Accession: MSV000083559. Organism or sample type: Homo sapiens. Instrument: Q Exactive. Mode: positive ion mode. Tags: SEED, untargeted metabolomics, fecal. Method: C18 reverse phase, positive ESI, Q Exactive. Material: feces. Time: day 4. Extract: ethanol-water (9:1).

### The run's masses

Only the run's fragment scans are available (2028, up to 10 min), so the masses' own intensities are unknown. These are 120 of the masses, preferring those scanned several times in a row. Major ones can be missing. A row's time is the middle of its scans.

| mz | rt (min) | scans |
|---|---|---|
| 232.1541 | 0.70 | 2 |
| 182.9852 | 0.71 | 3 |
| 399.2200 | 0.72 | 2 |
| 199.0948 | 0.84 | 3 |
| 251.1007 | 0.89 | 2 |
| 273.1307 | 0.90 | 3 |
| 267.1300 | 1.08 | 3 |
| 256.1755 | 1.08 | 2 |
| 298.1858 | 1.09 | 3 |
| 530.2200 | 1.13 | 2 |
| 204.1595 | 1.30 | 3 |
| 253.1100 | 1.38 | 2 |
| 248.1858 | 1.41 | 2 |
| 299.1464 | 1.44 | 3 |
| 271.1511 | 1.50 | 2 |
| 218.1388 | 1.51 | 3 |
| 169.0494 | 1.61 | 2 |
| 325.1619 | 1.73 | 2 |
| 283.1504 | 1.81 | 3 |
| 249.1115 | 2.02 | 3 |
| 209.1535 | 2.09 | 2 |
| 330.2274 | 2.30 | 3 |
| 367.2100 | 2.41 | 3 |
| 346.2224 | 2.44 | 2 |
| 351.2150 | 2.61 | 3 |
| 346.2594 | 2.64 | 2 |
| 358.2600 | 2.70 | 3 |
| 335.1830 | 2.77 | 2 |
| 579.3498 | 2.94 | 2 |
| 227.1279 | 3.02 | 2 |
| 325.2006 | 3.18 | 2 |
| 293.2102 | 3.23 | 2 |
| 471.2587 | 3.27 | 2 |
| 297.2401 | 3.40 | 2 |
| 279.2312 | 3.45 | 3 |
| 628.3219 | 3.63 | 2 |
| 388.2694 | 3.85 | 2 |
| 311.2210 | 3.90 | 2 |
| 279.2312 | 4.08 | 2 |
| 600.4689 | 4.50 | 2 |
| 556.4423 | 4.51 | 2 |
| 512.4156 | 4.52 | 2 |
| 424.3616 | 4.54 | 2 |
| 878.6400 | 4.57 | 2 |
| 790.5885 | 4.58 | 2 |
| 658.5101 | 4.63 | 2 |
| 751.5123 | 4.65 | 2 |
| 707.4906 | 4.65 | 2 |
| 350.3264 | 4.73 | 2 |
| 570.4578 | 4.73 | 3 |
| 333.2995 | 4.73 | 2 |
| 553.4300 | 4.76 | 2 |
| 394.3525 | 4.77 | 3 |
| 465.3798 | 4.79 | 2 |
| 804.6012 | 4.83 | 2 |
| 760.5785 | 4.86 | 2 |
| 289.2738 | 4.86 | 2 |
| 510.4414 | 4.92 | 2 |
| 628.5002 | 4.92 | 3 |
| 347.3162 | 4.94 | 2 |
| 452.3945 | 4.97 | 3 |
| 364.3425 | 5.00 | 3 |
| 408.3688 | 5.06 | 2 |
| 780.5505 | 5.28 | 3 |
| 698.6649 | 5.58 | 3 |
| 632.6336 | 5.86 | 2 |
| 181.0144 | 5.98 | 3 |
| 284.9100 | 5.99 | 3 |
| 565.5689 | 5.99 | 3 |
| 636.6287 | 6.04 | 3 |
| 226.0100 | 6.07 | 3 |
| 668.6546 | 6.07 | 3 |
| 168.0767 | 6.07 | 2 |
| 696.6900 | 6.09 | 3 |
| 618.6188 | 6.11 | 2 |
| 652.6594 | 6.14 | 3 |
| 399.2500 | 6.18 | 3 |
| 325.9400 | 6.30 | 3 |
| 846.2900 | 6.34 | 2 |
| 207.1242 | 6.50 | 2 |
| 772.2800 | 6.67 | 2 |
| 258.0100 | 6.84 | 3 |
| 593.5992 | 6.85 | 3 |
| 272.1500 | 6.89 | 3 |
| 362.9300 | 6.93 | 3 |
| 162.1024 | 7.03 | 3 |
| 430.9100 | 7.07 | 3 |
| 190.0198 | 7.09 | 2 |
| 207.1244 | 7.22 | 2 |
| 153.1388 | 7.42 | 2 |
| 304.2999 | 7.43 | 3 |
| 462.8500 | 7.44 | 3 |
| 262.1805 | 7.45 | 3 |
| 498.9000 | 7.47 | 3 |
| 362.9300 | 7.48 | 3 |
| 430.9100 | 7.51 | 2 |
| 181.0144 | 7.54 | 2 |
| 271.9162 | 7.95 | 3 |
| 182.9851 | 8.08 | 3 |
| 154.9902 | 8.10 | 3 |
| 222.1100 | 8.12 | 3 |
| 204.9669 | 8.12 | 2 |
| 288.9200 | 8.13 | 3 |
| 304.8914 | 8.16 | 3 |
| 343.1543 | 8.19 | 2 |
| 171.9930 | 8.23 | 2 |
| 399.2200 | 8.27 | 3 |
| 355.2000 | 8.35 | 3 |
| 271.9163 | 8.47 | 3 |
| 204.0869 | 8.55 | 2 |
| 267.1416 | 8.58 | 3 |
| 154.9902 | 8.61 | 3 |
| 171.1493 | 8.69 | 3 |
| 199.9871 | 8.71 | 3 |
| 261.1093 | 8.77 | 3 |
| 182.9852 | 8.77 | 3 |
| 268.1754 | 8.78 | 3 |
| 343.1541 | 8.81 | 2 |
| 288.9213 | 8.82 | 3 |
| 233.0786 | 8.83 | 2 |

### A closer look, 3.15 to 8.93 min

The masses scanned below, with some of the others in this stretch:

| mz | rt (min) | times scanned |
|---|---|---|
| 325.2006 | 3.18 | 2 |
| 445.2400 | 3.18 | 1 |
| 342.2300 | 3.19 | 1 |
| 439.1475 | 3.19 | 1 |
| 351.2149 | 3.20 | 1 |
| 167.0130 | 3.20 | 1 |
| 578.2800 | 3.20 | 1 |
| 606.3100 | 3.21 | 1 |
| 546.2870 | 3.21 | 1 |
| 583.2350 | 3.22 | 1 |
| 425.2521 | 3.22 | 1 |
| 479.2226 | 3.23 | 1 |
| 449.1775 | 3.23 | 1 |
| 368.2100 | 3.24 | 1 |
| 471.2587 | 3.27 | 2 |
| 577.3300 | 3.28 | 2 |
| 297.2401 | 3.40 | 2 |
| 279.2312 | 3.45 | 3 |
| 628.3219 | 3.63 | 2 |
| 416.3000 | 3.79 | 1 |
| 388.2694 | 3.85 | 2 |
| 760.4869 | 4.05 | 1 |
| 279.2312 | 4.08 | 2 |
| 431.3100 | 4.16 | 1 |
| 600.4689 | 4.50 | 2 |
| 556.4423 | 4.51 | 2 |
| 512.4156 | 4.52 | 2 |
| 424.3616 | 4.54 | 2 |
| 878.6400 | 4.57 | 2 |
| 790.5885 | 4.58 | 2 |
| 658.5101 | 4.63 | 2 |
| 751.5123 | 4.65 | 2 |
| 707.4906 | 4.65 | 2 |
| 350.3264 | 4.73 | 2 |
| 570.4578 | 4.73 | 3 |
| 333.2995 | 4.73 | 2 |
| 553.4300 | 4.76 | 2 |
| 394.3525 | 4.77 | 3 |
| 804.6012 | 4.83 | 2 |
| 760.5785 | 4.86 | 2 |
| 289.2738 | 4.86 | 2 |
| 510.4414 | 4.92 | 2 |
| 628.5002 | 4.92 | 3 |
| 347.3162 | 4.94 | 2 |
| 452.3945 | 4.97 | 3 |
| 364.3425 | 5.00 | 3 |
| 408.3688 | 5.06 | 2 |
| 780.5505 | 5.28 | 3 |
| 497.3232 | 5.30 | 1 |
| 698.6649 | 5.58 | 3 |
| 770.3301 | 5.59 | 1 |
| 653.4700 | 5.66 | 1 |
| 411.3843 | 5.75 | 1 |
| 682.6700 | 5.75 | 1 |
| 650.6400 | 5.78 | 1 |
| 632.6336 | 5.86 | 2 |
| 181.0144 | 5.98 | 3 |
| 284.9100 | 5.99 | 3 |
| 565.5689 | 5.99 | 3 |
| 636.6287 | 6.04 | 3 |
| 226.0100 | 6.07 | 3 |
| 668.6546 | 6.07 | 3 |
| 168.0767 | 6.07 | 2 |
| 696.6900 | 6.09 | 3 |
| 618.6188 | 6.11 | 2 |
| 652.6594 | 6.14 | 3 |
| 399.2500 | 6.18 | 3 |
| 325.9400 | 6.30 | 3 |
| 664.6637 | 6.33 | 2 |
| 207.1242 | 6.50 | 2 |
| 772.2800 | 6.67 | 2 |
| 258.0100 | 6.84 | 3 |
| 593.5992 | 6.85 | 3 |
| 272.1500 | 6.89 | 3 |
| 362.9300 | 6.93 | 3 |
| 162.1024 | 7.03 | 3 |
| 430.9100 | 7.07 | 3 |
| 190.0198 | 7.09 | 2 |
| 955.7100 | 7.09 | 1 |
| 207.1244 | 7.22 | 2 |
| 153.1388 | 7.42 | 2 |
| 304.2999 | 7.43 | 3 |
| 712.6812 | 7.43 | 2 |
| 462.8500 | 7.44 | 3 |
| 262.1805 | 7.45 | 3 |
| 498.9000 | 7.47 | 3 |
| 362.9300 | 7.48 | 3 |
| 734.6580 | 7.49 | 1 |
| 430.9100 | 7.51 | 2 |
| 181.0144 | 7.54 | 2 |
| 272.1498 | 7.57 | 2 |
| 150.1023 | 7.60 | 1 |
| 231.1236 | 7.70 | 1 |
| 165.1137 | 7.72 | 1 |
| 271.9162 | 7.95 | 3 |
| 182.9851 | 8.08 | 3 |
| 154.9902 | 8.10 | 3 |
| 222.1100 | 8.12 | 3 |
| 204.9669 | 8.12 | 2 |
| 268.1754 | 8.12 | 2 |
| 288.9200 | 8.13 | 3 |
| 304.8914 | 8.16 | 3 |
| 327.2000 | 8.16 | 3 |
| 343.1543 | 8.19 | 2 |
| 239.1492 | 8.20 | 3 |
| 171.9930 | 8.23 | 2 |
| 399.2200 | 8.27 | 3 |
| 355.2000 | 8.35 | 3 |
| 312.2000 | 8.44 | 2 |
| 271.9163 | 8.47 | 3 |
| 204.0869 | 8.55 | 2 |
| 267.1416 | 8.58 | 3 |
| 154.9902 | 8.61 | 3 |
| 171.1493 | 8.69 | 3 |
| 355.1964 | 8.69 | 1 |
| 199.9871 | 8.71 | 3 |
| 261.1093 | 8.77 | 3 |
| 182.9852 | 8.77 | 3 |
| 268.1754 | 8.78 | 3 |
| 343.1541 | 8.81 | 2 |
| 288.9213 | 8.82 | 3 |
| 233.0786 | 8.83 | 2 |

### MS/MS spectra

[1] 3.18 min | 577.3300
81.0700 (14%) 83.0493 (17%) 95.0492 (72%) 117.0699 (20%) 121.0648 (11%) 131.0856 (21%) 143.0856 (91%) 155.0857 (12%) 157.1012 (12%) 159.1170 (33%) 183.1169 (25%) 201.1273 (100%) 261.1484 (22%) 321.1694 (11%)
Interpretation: Fragments with one fitting formula: 159.1170 C12H15+, 157.1012 C12H13+, 155.0857 C12H11+, 143.0856 C11H11+, 131.0856 C10H11+, 117.0699 C9H9+, 83.0493 C5H7O+, 81.0700 C6H9+. Formula candidates: C39H45O4+, score 0.38.

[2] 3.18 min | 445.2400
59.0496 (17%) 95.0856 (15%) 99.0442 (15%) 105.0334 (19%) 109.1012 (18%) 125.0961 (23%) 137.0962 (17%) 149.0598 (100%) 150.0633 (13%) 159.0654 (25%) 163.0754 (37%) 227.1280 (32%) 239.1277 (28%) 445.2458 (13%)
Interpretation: Ion formula C22H37O9+; adduct and structure open. Confidence 0.90.
Annotated peaks: 59.0496 = C3H7O+; 95.0856 = C7H11+; 99.0442 = C5H7O2+; 105.0334 = C7H5O+; 109.1012 = C8H13+; 125.0961 = C8H13O+; 137.0962 = C9H13O+; 149.0598 = C9H9O2+; 159.0654 = C7H11O4+; 163.0754 = C10H11O2+; 227.1280 = C12H19O4+; 239.1277 = C13H19O4+; 445.2458 = C22H37O9+ (precursor)

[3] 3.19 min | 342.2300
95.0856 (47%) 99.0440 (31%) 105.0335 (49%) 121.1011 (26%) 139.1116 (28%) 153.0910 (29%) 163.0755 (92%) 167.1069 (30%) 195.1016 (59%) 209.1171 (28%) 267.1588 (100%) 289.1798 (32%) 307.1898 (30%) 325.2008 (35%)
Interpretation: Fragments with one fitting formula: 121.1011 C9H13+, 95.0856 C7H11+.

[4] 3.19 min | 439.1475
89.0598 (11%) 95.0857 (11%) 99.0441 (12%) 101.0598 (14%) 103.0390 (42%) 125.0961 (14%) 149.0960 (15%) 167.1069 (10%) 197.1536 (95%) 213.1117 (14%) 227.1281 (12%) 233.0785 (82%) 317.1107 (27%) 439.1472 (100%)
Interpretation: Fragments with one fitting formula: 103.0390 C4H7O3+, 101.0598 C5H9O2+, 95.0857 C7H11+, 89.0598 C4H9O2+.

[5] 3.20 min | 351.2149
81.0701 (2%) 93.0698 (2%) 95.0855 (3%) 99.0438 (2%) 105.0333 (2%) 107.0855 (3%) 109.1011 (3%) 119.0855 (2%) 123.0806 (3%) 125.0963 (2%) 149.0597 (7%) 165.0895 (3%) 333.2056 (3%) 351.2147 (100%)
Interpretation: Best ion formula, uncertain: C18H32NaO5+. Confidence 0.56.
Annotated peaks: 81.0701 = C6H9+; 93.0698 = C7H9+; 95.0855 = C7H11+; 99.0438 = C5H7O2+; 105.0333 = C7H5O+; 107.0855 = C8H11+; 109.1011 = C8H13+; 119.0855 = C9H11+; 123.0806 = C8H11O+; 125.0963 = C8H13O+; 149.0597 = C9H9O2+; 165.0895 = C8H14NaO2+; 333.2056 = C18H30NaO4+ loss of H2O; 351.2147 = C18H32NaO5+ (precursor)

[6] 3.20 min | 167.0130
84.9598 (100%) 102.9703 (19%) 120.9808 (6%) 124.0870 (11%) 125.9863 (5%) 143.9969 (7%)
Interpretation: Reads as inorganic or metal-containing ion. Confidence 0.80.

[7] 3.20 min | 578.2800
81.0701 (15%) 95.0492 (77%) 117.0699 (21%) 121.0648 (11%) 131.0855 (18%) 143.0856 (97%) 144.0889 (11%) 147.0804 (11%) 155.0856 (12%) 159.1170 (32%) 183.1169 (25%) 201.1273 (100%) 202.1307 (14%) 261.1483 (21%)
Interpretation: C26H44NO13+; most likely C26H40O13 as [M+NH4]+. No structure assigned. Confidence 0.88.
Annotated peaks: 81.0701 = C6H9+; 95.0492 = C6H7O+; 117.0699 = C9H9+; 121.0648 = C8H9O+; 131.0855 = C10H11+; 143.0856 = C11H11+; 147.0804 = C10H11O+; 155.0856 = C12H11+; 159.1170 = C12H15+; 183.1169 = C14H15+; 201.1273 = C14H17O+; 261.1483 = C16H21O3+

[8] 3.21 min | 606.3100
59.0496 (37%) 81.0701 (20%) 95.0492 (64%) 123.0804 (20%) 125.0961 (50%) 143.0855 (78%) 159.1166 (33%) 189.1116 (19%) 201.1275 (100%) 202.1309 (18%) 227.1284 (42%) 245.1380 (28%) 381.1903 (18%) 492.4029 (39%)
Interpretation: Fragments with one fitting formula: 159.1166 C12H15+, 143.0855 C11H11+, 81.0701 C6H9+, 59.0496 C3H7O+. Formula candidates: C28H48NO13+, score 0.25.

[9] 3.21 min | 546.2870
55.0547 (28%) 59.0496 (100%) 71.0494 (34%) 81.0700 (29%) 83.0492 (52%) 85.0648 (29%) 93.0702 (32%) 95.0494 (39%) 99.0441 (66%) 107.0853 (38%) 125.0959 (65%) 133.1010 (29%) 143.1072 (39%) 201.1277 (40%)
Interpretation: Best ion formula, uncertain: C24H45NNaO11+. This ion alone may not settle the call. Confidence 0.59.
Annotated peaks: 55.0547 = C4H7+; 59.0496 = C3H7O+; 71.0494 = C4H7O+; 81.0700 = C6H9+; 83.0492 = C5H7O+; 85.0648 = C5H9O+; 93.0702 = C7H9+; 95.0494 = C6H7O+; 99.0441 = C5H7O2+; 107.0853 = C8H11+; 125.0959 = C8H13O+; 133.1010 = C10H13+; 143.1072 = C8H15O2+; 201.1277 = C14H17O+

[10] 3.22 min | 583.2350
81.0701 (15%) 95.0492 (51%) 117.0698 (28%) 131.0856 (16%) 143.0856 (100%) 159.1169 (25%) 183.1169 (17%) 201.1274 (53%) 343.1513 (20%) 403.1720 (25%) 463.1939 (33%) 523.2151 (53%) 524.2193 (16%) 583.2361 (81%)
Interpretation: Elutes with scan 7, and together they fit one molecule, C26H40O13, as [M+NH4]+ there and [M+Na]+ here. That would make the ion C26H40NaO13+.
Annotated peaks: 81.0701 = C6H9+; 95.0492 = C6H7O+; 117.0698 = C9H9+; 131.0856 = C10H11+; 143.0856 = C11H11+; 159.1169 = C12H15+; 183.1169 = C14H15+; 201.1274 = C14H17O+; 343.1513 = C18H24NaO5+; 403.1720 = C20H28NaO7+; 523.2151 = C24H36NaO11+ loss of C2H4O2; 583.2361 = C26H40NaO13+ (precursor)

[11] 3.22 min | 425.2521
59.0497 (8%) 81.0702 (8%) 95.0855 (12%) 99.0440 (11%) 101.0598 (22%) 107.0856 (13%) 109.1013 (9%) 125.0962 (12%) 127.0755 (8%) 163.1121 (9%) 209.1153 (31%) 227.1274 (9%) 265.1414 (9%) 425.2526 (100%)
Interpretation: Best ion formula, uncertain: C21H38NaO7+. A better scan would help confirm this. Confidence 0.73.
Annotated peaks: 59.0497 = C3H7O+; 81.0702 = C6H9+; 95.0855 = C7H11+; 99.0440 = C5H7O2+; 101.0598 = C5H9O2+; 107.0856 = C8H11+; 109.1013 = C8H13+; 125.0962 = C8H13O+; 127.0755 = C7H11O2+; 163.1121 = C11H15O+; 209.1153 = C10H18NaO3+; 227.1274 = C12H19O4+; 265.1414 = C13H22NaO4+; 425.2526 = C21H38NaO7+ (precursor)

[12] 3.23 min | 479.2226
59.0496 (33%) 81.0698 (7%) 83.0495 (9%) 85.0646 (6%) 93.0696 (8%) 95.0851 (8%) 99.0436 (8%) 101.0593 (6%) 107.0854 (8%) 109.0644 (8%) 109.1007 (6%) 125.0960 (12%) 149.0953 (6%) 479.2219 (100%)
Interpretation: Fragments with one fitting formula: 109.1007 C8H13+, 107.0854 C8H11+, 95.0851 C7H11+, 93.0696 C7H9+, 83.0495 C5H7O+, 81.0698 C6H9+, 59.0496 C3H7O+. Formula candidates: C32H31O4+, score 0.38; C20H35N2O11+, score 0.30.

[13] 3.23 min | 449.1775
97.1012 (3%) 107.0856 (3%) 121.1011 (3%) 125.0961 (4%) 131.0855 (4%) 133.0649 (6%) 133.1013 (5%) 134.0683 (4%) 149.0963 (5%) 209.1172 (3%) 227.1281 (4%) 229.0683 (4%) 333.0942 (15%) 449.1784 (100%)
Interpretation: C21H30NaO9+; most likely C21H30O9 as [M+Na]+. No structure assigned. This ion alone may not settle the call. Confidence 0.71.
Annotated peaks: 97.1012 = C7H13+; 107.0856 = C8H11+; 121.1011 = C9H13+; 125.0961 = C8H13O+; 131.0855 = C10H11+; 133.0649 = C9H9O+; 133.1013 = C10H13+; 149.0963 = C10H13O+; 209.1172 = C12H17O3+; 227.1281 = C12H19O4+; 229.0683 = C8H14NaO6+; 333.0942 = C15H18NaO7+; 449.1784 = C21H30NaO9+ (precursor)

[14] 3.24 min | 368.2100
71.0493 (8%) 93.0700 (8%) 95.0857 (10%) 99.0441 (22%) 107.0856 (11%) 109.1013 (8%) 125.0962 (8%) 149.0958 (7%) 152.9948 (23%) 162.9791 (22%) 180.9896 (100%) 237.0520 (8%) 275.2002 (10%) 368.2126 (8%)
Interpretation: Fragments with one fitting formula: 109.1013 C8H13+, 107.0856 C8H11+, 95.0857 C7H11+, 93.0700 C7H9+, 71.0493 C4H7O+.

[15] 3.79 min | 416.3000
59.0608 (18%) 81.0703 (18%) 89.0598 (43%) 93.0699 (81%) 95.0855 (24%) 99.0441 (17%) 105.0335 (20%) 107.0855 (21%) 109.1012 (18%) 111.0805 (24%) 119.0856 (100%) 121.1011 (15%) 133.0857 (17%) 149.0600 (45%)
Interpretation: Best ion formula, uncertain: C22H42NO6+. Confidence 0.58.
Annotated peaks: 81.0703 = C6H9+; 93.0699 = C7H9+; 95.0855 = C7H11+; 99.0441 = C5H7O2+; 105.0335 = C7H5O+; 107.0855 = C8H11+; 109.1012 = C8H13+; 111.0805 = C7H11O+; 119.0856 = C9H11+; 121.1011 = C9H13+; 149.0600 = C9H9O2+

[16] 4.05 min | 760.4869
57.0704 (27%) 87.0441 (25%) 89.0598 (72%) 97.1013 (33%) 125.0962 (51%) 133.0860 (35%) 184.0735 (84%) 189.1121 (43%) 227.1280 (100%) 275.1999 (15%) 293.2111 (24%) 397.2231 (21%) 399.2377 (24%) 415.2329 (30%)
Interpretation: Level 4: C43H71NO8P+.
Annotated peaks: 57.0704 = C4H9+; 87.0441 = C4H7O2+; 97.1013 = C7H13+; 125.0962 = C8H13O+; 184.0735 = C5H15NO4P+; 189.1121 = C9H17O4+; 227.1280 = C12H19O4+; 275.1999 = C18H27O2+; 293.2111 = C18H29O3+

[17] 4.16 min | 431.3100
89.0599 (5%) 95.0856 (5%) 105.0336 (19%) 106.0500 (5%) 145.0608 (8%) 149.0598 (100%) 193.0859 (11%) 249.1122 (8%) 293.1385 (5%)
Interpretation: C22H43N2O6+; most likely C22H42N2O6 as [M+H]+. No structure assigned. A better scan would help confirm this. Confidence 0.72.
Possible structures for C22H42N2O6 [M+H]+ (probability): N-3-hydroxy-13-methyl-hexadecanoyl glycyl-serine, CC(C)CCCCCCCCCCCC(O)CC(=O)NCC(=O)NC(CO)C(=O)O 0.27; something else 0.73
Annotated peaks: 95.0856 = C7H11+; 105.0336 = C7H5O+; 106.0500 = C3H8NO3+; 145.0608 = C5H9N2O3+; 149.0598 = C9H9O2+; 193.0859 = C11H13O3+

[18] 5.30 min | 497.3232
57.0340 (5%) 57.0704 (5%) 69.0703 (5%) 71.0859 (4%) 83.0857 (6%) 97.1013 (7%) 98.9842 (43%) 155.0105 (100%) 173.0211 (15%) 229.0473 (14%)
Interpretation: [M+H]+ of LPG O-18:1, C24H49O8P. Confidence 0.95.
Annotated peaks: 57.0340 = C3H5O+; 57.0704 = C4H9+; 69.0703 = C5H9+; 71.0859 = C5H11+; 83.0857 = C6H11+; 97.1013 = C7H13+; 98.9842 = H4O4P+; 155.0105 = C3H8O5P+; 173.0211 = C3H10O6P+; 229.0473 = C6H14O7P+

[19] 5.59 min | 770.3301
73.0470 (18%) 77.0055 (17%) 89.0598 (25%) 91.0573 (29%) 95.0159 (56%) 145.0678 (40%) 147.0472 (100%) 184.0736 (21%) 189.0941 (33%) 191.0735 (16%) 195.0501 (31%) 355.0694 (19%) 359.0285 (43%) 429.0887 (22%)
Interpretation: Fragments with one fitting formula: 89.0598 C4H9O2+. Often a marker: 89.0598 (polyethylene glycol unit); isomers are possible.

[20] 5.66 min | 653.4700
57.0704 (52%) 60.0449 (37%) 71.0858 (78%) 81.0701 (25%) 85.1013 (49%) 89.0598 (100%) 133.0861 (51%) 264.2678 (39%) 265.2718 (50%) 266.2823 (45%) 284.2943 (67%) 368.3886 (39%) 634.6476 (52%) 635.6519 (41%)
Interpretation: Fragments with one fitting formula: 133.0861 C6H13O3+, 89.0598 C4H9O2+, 85.1013 C6H13+, 81.0701 C6H9+, 71.0858 C5H11+, 60.0449 C2H6NO+, 57.0704 C4H9+. Often a marker: 133.0861 (polyethylene glycol unit), 89.0598 (polyethylene glycol unit); isomers are possible.

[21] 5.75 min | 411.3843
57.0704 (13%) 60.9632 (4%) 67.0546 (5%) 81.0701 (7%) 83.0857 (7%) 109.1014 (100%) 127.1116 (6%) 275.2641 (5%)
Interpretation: Ion formula C26H51O3+; adduct and structure open. Confidence 1.00.
Annotated peaks: 57.0704 = C4H9+; 67.0546 = C5H7+; 81.0701 = C6H9+; 83.0857 = C6H11+; 109.1014 = C8H13+; 127.1116 = C8H15O+

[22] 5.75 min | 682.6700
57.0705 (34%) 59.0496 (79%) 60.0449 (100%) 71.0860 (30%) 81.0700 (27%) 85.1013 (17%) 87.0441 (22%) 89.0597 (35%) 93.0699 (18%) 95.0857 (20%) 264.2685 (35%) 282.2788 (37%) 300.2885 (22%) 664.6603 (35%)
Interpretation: C43H88NO4+; most likely C43H87NO4 as [M+H]+. No structure assigned. Confidence 0.97.
Annotated peaks: 57.0705 = C4H9+; 59.0496 = C3H7O+; 60.0449 = C2H6NO+; 71.0860 = C5H11+; 81.0700 = C6H9+; 85.1013 = C6H13+; 87.0441 = C4H7O2+; 93.0699 = C7H9+; 95.0857 = C7H11+; 264.2685 = C18H34N+; 282.2788 = C18H36NO+; 300.2885 = C18H38NO2+; 664.6603 = C43H86NO3+ loss of H2O

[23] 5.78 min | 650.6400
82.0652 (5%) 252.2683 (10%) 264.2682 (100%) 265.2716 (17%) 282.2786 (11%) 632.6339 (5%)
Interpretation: [M+H]+ of C42H83NO3. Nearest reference: Cer 18:1;O2/24:0; the fit is partial.
Annotated peaks: 252.2683 = C17H34N+; 264.2682 = C18H34N+; 282.2786 = C18H36NO+; 632.6339 = C42H82NO2+ loss of H2O

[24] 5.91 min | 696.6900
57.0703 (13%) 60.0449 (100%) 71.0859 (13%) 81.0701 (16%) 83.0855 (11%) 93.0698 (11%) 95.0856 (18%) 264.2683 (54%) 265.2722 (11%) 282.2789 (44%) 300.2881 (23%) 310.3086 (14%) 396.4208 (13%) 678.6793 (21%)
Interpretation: C44H90NO4+; most likely C44H89NO4 as [M+H]+. No structure assigned. Confidence 0.90.
Annotated peaks: 57.0703 = C4H9+; 60.0449 = C2H6NO+; 71.0859 = C5H11+; 81.0701 = C6H9+; 83.0855 = C6H11+; 93.0698 = C7H9+; 95.0856 = C7H11+; 264.2683 = C18H34N+; 282.2789 = C18H36NO+; 300.2881 = C18H38NO2+; 396.4208 = C26H54NO+; 678.6793 = C44H88NO3+ loss of H2O

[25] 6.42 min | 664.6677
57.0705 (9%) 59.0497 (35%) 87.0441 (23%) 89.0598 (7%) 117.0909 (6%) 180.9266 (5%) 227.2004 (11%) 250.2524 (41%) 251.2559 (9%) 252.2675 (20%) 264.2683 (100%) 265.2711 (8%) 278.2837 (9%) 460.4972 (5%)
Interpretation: Fragments with one fitting formula: 89.0598 C4H9O2+, 87.0441 C4H7O2+, 59.0497 C3H7O+, 57.0705 C4H9+.

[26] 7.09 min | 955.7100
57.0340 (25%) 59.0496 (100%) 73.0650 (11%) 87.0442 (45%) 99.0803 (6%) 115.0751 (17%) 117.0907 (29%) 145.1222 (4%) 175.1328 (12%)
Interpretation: Fragments with one fitting formula: 87.0442 C4H7O2+, 73.0650 C4H9O+, 59.0496 C3H7O+, 57.0340 C3H5O+.

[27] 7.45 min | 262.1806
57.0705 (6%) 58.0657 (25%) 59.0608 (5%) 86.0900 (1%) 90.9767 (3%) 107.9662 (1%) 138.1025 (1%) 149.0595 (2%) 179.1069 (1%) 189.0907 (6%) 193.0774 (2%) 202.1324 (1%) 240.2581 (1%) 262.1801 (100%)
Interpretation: Ion formula C16H24NO2+; adduct and structure open. Confidence 1.00.
Annotated peaks: 57.0705 = C4H9+; 58.0657 = C3H8N+; 149.0595 = C9H9O2+; 179.1069 = C11H15O2+ loss of C5H9N; 189.0907 = C12H13O2+ loss of C4H11N; 262.1801 = C16H24NO2+ (precursor)

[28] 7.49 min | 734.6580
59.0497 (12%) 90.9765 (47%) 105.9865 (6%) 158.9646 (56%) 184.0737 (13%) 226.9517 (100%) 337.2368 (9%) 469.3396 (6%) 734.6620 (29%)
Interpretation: Ion formula C44H89NNaO5+; adduct and structure open. This ion alone may not settle the call. Much of the strong signal is not assigned to this ion.

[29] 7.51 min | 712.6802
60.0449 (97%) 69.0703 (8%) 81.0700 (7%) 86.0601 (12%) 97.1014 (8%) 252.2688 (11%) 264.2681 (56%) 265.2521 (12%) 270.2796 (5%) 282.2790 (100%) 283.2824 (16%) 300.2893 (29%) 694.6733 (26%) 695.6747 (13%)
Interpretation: Ion formula C44H90NO5+; adduct and structure open. Confidence 0.99. Class: Sphingolipids.
Annotated peaks: 60.0449 = C2H6NO+; 69.0703 = C5H9+; 81.0700 = C6H9+; 86.0601 = C4H8NO+; 97.1014 = C7H13+; 252.2688 = C17H34N+; 264.2681 = C18H34N+; 265.2521 = C18H33O+; 270.2796 = C17H36NO+; 282.2790 = C18H36NO+; 300.2893 = C18H38NO2+; 694.6733 = C44H88NO4+ loss of H2O

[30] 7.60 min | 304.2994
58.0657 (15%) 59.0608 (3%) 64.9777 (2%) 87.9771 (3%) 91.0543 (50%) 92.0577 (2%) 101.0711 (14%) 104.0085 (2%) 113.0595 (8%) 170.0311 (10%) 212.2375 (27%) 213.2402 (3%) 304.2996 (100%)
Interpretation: [M]+ of C21H38N: Benzododecinium, CCCCCCCCCCCC[N+](C)(C)Cc1ccccc1, or an isomer much like it. Confidence 0.95.
Annotated peaks: 58.0657 = C3H8N+; 91.0543 = C7H7+; 212.2375 = C14H30N+ loss of C7H8; 304.2996 = C21H38N+ (precursor)

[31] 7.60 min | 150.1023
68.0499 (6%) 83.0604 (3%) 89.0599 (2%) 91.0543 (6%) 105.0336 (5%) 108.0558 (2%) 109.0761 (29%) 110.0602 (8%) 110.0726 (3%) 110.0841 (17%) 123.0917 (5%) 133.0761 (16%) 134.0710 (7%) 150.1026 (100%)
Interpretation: Ion formula C8H12N3+; adduct and structure open. Confidence 1.00.
Annotated peaks: 68.0499 = C4H6N+ loss of C4H6N2; 83.0604 = C4H7N2+ loss of C4H5N; 91.0543 = C7H7+ loss of CH5N3; 108.0558 = C5H6N3+ loss of C3H6; 109.0761 = C6H9N2+ loss of C2H3N; 123.0917 = C7H11N2+ loss of HCN; 133.0761 = C8H9N2+ loss of NH3; 134.0710 = C7H8N3+ loss of CH4; 150.1026 = C8H12N3+ (precursor)

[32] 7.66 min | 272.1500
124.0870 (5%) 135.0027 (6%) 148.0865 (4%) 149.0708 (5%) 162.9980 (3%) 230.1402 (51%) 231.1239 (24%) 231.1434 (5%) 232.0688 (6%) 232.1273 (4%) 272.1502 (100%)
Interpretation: Ion formula C14H18N5O+; adduct and structure open. This ion alone may not settle the call. Confidence 0.97.
Annotated peaks: 124.0870 = C6H10N3+; 148.0865 = C8H10N3+; 149.0708 = C8H9N2O+; 230.1402 = C12H16N5+ loss of C2H2O; 231.1239 = C12H15N4O+ loss of C2H3N; 272.1502 = C14H18N5O+ (precursor)

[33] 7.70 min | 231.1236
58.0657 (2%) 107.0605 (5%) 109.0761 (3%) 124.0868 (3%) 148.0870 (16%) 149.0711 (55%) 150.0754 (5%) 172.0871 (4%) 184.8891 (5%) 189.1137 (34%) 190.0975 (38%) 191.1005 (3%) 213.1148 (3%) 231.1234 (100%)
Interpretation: Ion formula C12H15N4O+; adduct and structure open. Confidence 0.99.
Annotated peaks: 58.0657 = C3H8N+; 107.0605 = C6H7N2+; 109.0761 = C6H9N2+; 124.0868 = C6H10N3+; 148.0870 = C8H10N3+ loss of C4H5NO; 149.0711 = C8H9N2O+ loss of C4H6N2; 172.0871 = C10H10N3+ loss of C2H5NO; 189.1137 = C10H13N4+ loss of C2H2O; 190.0975 = C10H12N3O+ loss of C2H3N; 231.1234 = C12H15N4O+ (precursor)

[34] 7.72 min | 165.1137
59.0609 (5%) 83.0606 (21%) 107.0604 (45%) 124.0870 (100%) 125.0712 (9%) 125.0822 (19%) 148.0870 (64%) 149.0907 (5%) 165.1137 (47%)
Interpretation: Ion formula C8H13N4+; adduct and structure open. Confidence 1.00.
Annotated peaks: 59.0609 = C2H7N2+; 83.0606 = C4H7N2+ loss of C4H6N2; 107.0604 = C6H7N2+ loss of C2H6N2; 124.0870 = C6H10N3+ loss of C2H3N; 125.0822 = C5H9N4+ loss of C3H4; 148.0870 = C8H10N3+ loss of NH3; 165.1137 = C8H13N4+ (precursor)

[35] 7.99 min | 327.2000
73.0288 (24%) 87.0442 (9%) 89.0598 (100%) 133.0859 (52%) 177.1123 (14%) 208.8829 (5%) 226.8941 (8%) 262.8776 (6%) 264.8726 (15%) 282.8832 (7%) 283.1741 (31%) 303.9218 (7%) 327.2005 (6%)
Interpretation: [M+H]+ of C14H30O8: heptaethylene glycol, OCCOCCOCCOCCOCCOCCOCCO, or an isomer much like it. Confidence 0.94.
Possible structures for C14H30O8 [M+H]+ (probability): heptaethylene glycol, OCCOCCOCCOCCOCCOCCOCCO 0.48; something else 0.52
Annotated peaks: 73.0288 = C3H5O2+; 87.0442 = C4H7O2+; 89.0598 = C4H9O2+; 133.0859 = C6H13O3+; 177.1123 = C8H17O4+; 283.1741 = C12H27O7+ loss of C2H4O; 327.2005 = C14H31O8+ (precursor)

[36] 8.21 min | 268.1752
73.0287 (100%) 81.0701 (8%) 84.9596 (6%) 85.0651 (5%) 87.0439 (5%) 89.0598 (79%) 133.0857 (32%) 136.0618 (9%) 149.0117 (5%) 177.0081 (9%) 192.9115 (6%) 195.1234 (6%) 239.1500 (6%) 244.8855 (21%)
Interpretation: Ion formula C11H26NO6+; adduct and structure open. Confidence 0.96.
Possible structures for C11H22O6 [M+NH4]+ (probability): 3-[2-[2-[2-(2-hydroxyethoxy)ethoxy]ethoxy]ethoxy]propanal, O=CCCOCCOCCOCCOCCO 0.25; CCOCCOCCOCCOCCOC=O (in silico) 0.06; 2-[2-[2-[2-(oxiran-2-ylmethoxy)ethoxy]ethoxy]ethoxy]ethanol, OCCOCCOCCOCCOCC1CO1 0.03; something else 0.66
Annotated peaks: 73.0287 = C3H5O2+; 81.0701 = C6H9+; 85.0651 = C5H9O+; 87.0439 = C4H7O2+; 89.0598 = C4H9O2+; 133.0857 = C6H13O3+; 195.1234 = C8H19O5+ loss of C3H7NO; 239.1500 = C10H23O6+ loss of CH3N

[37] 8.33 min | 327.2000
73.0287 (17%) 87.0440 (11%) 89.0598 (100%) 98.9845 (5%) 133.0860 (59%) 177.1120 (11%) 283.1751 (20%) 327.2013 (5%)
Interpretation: [M+H]+ of C14H30O8: heptaethylene glycol, OCCOCCOCCOCCOCCOCCOCCO, or an isomer much like it. Confidence 0.96. Class: Organooxygen compounds.
Possible structures for C14H30O8 [M+H]+ (probability): heptaethylene glycol, OCCOCCOCCOCCOCCOCCOCCO 0.50; something else 0.50
Annotated peaks: 73.0287 = C3H5O2+; 87.0440 = C4H7O2+; 89.0598 = C4H9O2+; 133.0860 = C6H13O3+; 177.1120 = C8H17O4+; 283.1751 = C12H27O7+ loss of C2H4O; 327.2013 = C14H31O8+ (precursor)

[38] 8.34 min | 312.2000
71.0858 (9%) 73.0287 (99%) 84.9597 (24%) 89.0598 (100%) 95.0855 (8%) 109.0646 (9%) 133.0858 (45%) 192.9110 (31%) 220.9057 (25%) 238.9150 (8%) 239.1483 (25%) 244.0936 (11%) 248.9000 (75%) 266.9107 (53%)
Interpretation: C13H30NO7+; most likely C13H26O7 as [M+NH4]+. No structure assigned. Confidence 0.90.
Possible structures for C13H26O7 [M+NH4]+ (probability): O=CCCOCCOCCOCCOCCOCCO (in silico) 0.17; OCCOCCOCCOCCOCCOCC1CO1 0.06; something else 0.77
Annotated peaks: 71.0858 = C5H11+; 73.0287 = C3H5O2+; 89.0598 = C4H9O2+; 95.0855 = C7H11+; 109.0646 = C7H9O+; 133.0858 = C6H13O3+; 239.1483 = C10H23O6+ loss of C3H7NO

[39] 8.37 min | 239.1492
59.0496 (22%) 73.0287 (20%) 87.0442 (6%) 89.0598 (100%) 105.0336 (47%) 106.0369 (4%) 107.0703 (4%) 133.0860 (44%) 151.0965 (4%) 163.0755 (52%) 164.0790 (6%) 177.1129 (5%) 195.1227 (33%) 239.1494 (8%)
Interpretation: Ion formula C10H23O6+; adduct and structure open. May be an in-source fragment. Confidence 1.00.
Annotated peaks: 59.0496 = C3H7O+; 73.0287 = C3H5O2+; 87.0442 = C4H7O2+; 89.0598 = C4H9O2+; 105.0336 = C7H5O+; 107.0703 = C4H11O3+; 133.0860 = C6H13O3+; 151.0965 = C6H15O4+ loss of C4H8O2; 177.1129 = C8H17O4+ loss of C2H6O2; 195.1227 = C8H19O5+ loss of C2H4O; 239.1494 = C10H23O6+ (precursor)

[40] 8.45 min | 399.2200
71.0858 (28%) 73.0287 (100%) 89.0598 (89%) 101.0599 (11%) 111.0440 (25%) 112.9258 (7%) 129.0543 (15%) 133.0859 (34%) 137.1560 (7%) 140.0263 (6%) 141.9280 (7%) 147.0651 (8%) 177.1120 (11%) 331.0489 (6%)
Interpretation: C17H35O10+; most likely C17H34O10 as [M+H]+. No structure assigned. Confidence 0.90.
Possible structures for C17H34O10 [M+H]+ (probability): O=COCCOCCOCCOCCOCCOCCOCCOCCO (in silico) 0.17; O=C(O)CCOCCOCCOCCOCCOCCOCCOCCO 0.15; something else 0.68
Annotated peaks: 71.0858 = C5H11+; 73.0287 = C3H5O2+; 89.0598 = C4H9O2+; 101.0599 = C5H9O2+; 111.0440 = C6H7O2+; 129.0543 = C6H9O3+; 133.0859 = C6H13O3+; 147.0651 = C6H11O4+; 177.1120 = C8H17O4+

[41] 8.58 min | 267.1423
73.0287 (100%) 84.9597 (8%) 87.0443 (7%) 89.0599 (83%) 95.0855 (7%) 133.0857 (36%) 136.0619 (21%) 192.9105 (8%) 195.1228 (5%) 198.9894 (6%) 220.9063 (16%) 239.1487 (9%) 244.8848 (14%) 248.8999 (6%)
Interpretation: C11H23O7+; most likely C11H22O7 as [M+H]+. No structure assigned. Confidence 0.95.
Possible structures for C11H22O7 [M+H]+ (probability): O=COCCOCCOCCOCCOCCO (in silico) 0.22; something else 0.78
Annotated peaks: 73.0287 = C3H5O2+; 87.0443 = C4H7O2+; 89.0599 = C4H9O2+; 95.0855 = C7H11+; 133.0857 = C6H13O3+; 195.1228 = C8H19O5+ loss of C3H4O2; 239.1487 = C10H23O6+ loss of CO

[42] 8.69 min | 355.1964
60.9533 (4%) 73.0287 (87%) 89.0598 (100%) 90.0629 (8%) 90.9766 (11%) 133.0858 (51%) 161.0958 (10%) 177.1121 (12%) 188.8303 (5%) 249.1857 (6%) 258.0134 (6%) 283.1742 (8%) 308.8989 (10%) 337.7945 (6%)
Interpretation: C15H31O9+; most likely C15H30O9 as [M+H]+. No structure assigned. Confidence 0.96. Class: Carboxylic acids and derivatives.
Possible structures for C15H30O9 [M+H]+ (probability): O=COCCOCCOCCOCCOCCOCCOCCO (in silico) 0.22; something else 0.78
Annotated peaks: 73.0287 = C3H5O2+; 89.0598 = C4H9O2+; 133.0858 = C6H13O3+; 161.0958 = C11H13O+; 177.1121 = C8H17O4+; 283.1742 = C12H27O7+ loss of C3H4O2

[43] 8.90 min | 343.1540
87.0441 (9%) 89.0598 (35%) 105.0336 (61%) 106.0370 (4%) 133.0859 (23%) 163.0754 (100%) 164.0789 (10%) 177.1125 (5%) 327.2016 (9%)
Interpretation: Ion formula C20H23O5+; adduct and structure open. Confidence 1.00.
Annotated peaks: 87.0441 = C4H7O2+; 105.0336 = C7H5O+; 163.0754 = C10H11O2+

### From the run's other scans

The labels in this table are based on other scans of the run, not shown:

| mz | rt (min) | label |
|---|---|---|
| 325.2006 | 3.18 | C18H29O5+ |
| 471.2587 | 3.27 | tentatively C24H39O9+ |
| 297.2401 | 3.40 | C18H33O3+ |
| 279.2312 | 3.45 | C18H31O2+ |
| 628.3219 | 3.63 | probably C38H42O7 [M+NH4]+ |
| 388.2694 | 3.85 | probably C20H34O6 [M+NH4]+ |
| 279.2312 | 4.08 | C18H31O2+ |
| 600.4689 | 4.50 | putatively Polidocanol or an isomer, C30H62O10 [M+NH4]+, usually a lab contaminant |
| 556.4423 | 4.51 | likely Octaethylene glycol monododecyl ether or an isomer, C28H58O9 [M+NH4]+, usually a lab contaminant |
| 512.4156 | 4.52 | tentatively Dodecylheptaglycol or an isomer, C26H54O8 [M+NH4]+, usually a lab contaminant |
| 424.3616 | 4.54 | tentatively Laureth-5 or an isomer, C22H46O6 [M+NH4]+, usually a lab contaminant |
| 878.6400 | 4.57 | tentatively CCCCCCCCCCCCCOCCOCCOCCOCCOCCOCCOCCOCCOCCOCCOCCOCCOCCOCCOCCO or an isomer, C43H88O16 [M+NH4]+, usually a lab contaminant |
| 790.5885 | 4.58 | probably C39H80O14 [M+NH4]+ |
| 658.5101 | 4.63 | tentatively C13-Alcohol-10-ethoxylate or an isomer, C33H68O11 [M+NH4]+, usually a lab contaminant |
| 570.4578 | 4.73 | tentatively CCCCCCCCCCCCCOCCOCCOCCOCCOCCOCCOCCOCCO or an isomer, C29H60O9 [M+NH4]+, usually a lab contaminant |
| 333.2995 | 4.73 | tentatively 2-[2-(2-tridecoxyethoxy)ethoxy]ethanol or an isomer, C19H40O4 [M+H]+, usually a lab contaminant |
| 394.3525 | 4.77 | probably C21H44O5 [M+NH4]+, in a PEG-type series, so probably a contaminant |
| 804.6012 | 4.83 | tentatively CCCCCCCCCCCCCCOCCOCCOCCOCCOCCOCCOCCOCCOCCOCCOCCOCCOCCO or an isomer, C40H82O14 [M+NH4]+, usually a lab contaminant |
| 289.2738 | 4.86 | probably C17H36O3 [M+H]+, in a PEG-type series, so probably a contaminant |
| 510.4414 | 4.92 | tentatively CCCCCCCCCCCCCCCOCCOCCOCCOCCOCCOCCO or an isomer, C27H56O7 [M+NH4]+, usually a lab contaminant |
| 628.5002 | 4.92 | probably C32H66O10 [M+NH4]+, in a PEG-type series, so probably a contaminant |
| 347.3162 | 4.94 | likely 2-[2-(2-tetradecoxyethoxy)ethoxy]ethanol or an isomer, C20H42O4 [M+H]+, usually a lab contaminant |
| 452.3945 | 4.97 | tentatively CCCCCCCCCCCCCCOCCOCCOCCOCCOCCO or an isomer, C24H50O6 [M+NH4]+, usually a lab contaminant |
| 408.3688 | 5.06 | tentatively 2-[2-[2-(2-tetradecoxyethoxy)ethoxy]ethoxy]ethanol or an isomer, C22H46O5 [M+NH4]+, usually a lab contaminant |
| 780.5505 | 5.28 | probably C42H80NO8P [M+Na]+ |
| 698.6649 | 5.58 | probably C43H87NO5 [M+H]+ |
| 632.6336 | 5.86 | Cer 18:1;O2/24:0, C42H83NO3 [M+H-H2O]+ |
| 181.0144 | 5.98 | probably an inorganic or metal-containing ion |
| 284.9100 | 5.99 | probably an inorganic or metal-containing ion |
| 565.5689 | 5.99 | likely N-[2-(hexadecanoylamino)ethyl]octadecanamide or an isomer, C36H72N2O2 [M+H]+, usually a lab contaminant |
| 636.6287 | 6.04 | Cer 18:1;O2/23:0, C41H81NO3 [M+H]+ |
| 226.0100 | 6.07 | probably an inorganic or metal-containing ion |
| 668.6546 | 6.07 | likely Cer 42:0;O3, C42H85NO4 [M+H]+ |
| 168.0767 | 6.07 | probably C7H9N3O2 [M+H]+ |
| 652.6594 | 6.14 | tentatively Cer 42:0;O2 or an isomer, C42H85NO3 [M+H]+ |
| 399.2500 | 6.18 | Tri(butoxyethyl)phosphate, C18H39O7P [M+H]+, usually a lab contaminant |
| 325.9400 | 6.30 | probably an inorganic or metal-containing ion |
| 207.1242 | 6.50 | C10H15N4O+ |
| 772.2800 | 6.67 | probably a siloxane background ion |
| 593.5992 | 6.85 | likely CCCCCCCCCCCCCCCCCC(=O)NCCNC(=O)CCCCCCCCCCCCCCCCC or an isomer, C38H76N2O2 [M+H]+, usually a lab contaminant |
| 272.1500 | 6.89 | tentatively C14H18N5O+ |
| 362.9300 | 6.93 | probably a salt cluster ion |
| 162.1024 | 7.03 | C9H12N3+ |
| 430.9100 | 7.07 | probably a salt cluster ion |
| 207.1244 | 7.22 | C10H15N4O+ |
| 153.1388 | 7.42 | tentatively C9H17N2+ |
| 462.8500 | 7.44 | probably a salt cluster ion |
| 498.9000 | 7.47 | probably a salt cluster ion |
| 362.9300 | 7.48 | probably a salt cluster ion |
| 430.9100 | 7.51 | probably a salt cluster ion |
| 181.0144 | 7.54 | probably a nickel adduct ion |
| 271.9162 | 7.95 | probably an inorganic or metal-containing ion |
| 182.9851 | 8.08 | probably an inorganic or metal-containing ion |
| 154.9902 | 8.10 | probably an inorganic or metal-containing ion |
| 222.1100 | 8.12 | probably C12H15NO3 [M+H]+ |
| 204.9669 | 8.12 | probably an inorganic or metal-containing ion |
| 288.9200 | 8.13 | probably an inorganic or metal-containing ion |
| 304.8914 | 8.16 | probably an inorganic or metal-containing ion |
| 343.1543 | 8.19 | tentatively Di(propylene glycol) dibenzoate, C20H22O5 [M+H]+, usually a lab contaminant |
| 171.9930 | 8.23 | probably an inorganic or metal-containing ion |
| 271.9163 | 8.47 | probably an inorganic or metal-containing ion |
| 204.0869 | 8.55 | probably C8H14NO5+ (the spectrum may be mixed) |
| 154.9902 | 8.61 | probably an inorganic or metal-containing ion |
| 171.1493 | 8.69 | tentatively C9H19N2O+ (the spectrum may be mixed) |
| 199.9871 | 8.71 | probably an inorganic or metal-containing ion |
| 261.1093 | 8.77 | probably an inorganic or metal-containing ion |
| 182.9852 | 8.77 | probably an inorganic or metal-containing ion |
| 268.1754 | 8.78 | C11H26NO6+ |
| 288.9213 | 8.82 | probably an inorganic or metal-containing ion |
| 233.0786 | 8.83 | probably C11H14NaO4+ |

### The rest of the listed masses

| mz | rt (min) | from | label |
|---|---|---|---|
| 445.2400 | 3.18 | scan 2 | C22H37O9+ |
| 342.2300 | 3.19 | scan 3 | not assigned |
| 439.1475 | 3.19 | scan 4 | not assigned |
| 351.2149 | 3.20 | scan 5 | tentatively C18H32NaO5+ |
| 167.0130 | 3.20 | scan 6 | probably an inorganic or metal-containing ion |
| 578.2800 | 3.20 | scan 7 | probably C26H40O13 [M+NH4]+ |
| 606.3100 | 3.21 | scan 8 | not assigned |
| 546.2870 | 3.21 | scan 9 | tentatively C24H45NNaO11+ |
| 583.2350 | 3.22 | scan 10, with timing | probably [M+Na]+ of the molecule that gives 578.2800 (C26H40O13) |
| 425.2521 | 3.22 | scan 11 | tentatively C21H38NaO7+ |
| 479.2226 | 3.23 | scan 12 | not assigned |
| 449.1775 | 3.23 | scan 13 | probably C21H30O9 [M+Na]+ |
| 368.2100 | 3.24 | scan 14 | not assigned |
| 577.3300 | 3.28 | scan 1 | not assigned |
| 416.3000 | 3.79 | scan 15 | tentatively C22H42NO6+ |
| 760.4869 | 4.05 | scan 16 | C43H71NO8P+ |
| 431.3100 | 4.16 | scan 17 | probably C22H42N2O6 [M+H]+ |
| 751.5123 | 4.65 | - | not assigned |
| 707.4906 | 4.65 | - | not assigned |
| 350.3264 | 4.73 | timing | probably [M+NH4]+ of the molecule that gives 333.2995 (tentatively 2-[2-(2-tridecoxyethoxy)ethoxy]ethanol or an isomer), usually a lab contaminant |
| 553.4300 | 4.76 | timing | probably [M+H]+ of the molecule that gives 570.4578 (tentatively CCCCCCCCCCCCCOCCOCCOCCOCCOCCOCCOCCOCCO or an isomer), usually a lab contaminant |
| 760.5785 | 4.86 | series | probably a PEG-type polymer or detergent, one of a series with steps of C2H4O |
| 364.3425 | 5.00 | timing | probably [M+NH4]+ of the molecule that gives 347.3162 (likely 2-[2-(2-tetradecoxyethoxy)ethoxy]ethanol or an isomer), usually a lab contaminant |
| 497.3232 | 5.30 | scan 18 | LPG O-18:1, C24H49O8P [M+H]+ |
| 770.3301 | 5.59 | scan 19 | not assigned |
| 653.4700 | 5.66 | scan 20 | not assigned |
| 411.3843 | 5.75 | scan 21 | C26H51O3+ |
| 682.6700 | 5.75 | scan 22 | probably C43H87NO4 [M+H]+ |
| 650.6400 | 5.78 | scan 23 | tentatively Cer 18:1;O2/24:0 or an isomer, C42H83NO3 [M+H]+ |
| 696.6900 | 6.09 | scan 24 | probably C44H89NO4 [M+H]+ |
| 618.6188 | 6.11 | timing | probably [M+H-H2O]+ of the molecule that gives 636.6287 (Cer 18:1;O2/23:0) |
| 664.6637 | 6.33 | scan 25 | not assigned |
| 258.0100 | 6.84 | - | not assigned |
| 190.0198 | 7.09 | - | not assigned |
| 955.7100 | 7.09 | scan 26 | not assigned |
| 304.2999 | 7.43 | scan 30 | Benzododecinium or an isomer, C21H38N [M]+, usually a lab contaminant |
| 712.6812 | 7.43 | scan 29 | C44H90NO5+ |
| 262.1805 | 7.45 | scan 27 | C16H24NO2+ |
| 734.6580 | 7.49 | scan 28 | probably C44H89NNaO5+ (the spectrum may be mixed) |
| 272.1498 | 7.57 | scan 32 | probably C14H18N5O+ |
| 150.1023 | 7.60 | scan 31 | C8H12N3+ |
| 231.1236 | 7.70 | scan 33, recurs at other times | C12H15N4O+ (perhaps background, or a peak's tail) |
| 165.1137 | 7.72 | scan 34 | C8H13N4+ |
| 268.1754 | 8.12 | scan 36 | C11H26NO6+ |
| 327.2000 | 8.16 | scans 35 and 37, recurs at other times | heptaethylene glycol or an isomer, C14H30O8 [M+H]+, usually a lab contaminant (perhaps background, or a peak's tail) |
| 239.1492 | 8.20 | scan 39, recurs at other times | C10H23O6+ (perhaps background, or a peak's tail) |
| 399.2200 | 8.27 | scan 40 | probably C17H34O10 [M+H]+ |
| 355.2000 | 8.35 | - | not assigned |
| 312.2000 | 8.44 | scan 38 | probably C13H26O7 [M+NH4]+ |
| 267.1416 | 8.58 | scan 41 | probably C11H22O7 [M+H]+ |
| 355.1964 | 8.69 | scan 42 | probably C15H30O9 [M+H]+ |
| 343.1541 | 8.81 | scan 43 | C20H23O5+ |

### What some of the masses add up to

- At 3.20 min, 2 masses probably come from one molecule, C26H40O13: 578.2800 [M+NH4]+ and 583.2350 [M+Na]+.
- At 4.73 min, 2 masses probably come from one molecule, tentatively CCCCCCCCCCCCCOCCOCCOCCOCCOCCOCCOCCOCCO or an isomer (C29H60O9), usually a lab contaminant: 570.4578 [M+NH4]+ and 553.4300 [M+H]+.
- At 4.73 min, 2 masses probably come from one molecule, tentatively 2-[2-(2-tridecoxyethoxy)ethoxy]ethanol or an isomer (C19H40O4), usually a lab contaminant: 333.2995 [M+H]+ and 350.3264 [M+NH4]+.
- At 4.94 min, 2 masses probably come from one molecule, likely 2-[2-(2-tetradecoxyethoxy)ethoxy]ethanol or an isomer (C20H42O4), usually a lab contaminant: 347.3162 [M+H]+ and 364.3425 [M+NH4]+.
- At 6.04 min, 2 masses probably come from one molecule, Cer 18:1;O2/23:0 (C41H81NO3): 636.6287 [M+H]+ and 618.6188 [M+H-H2O]+.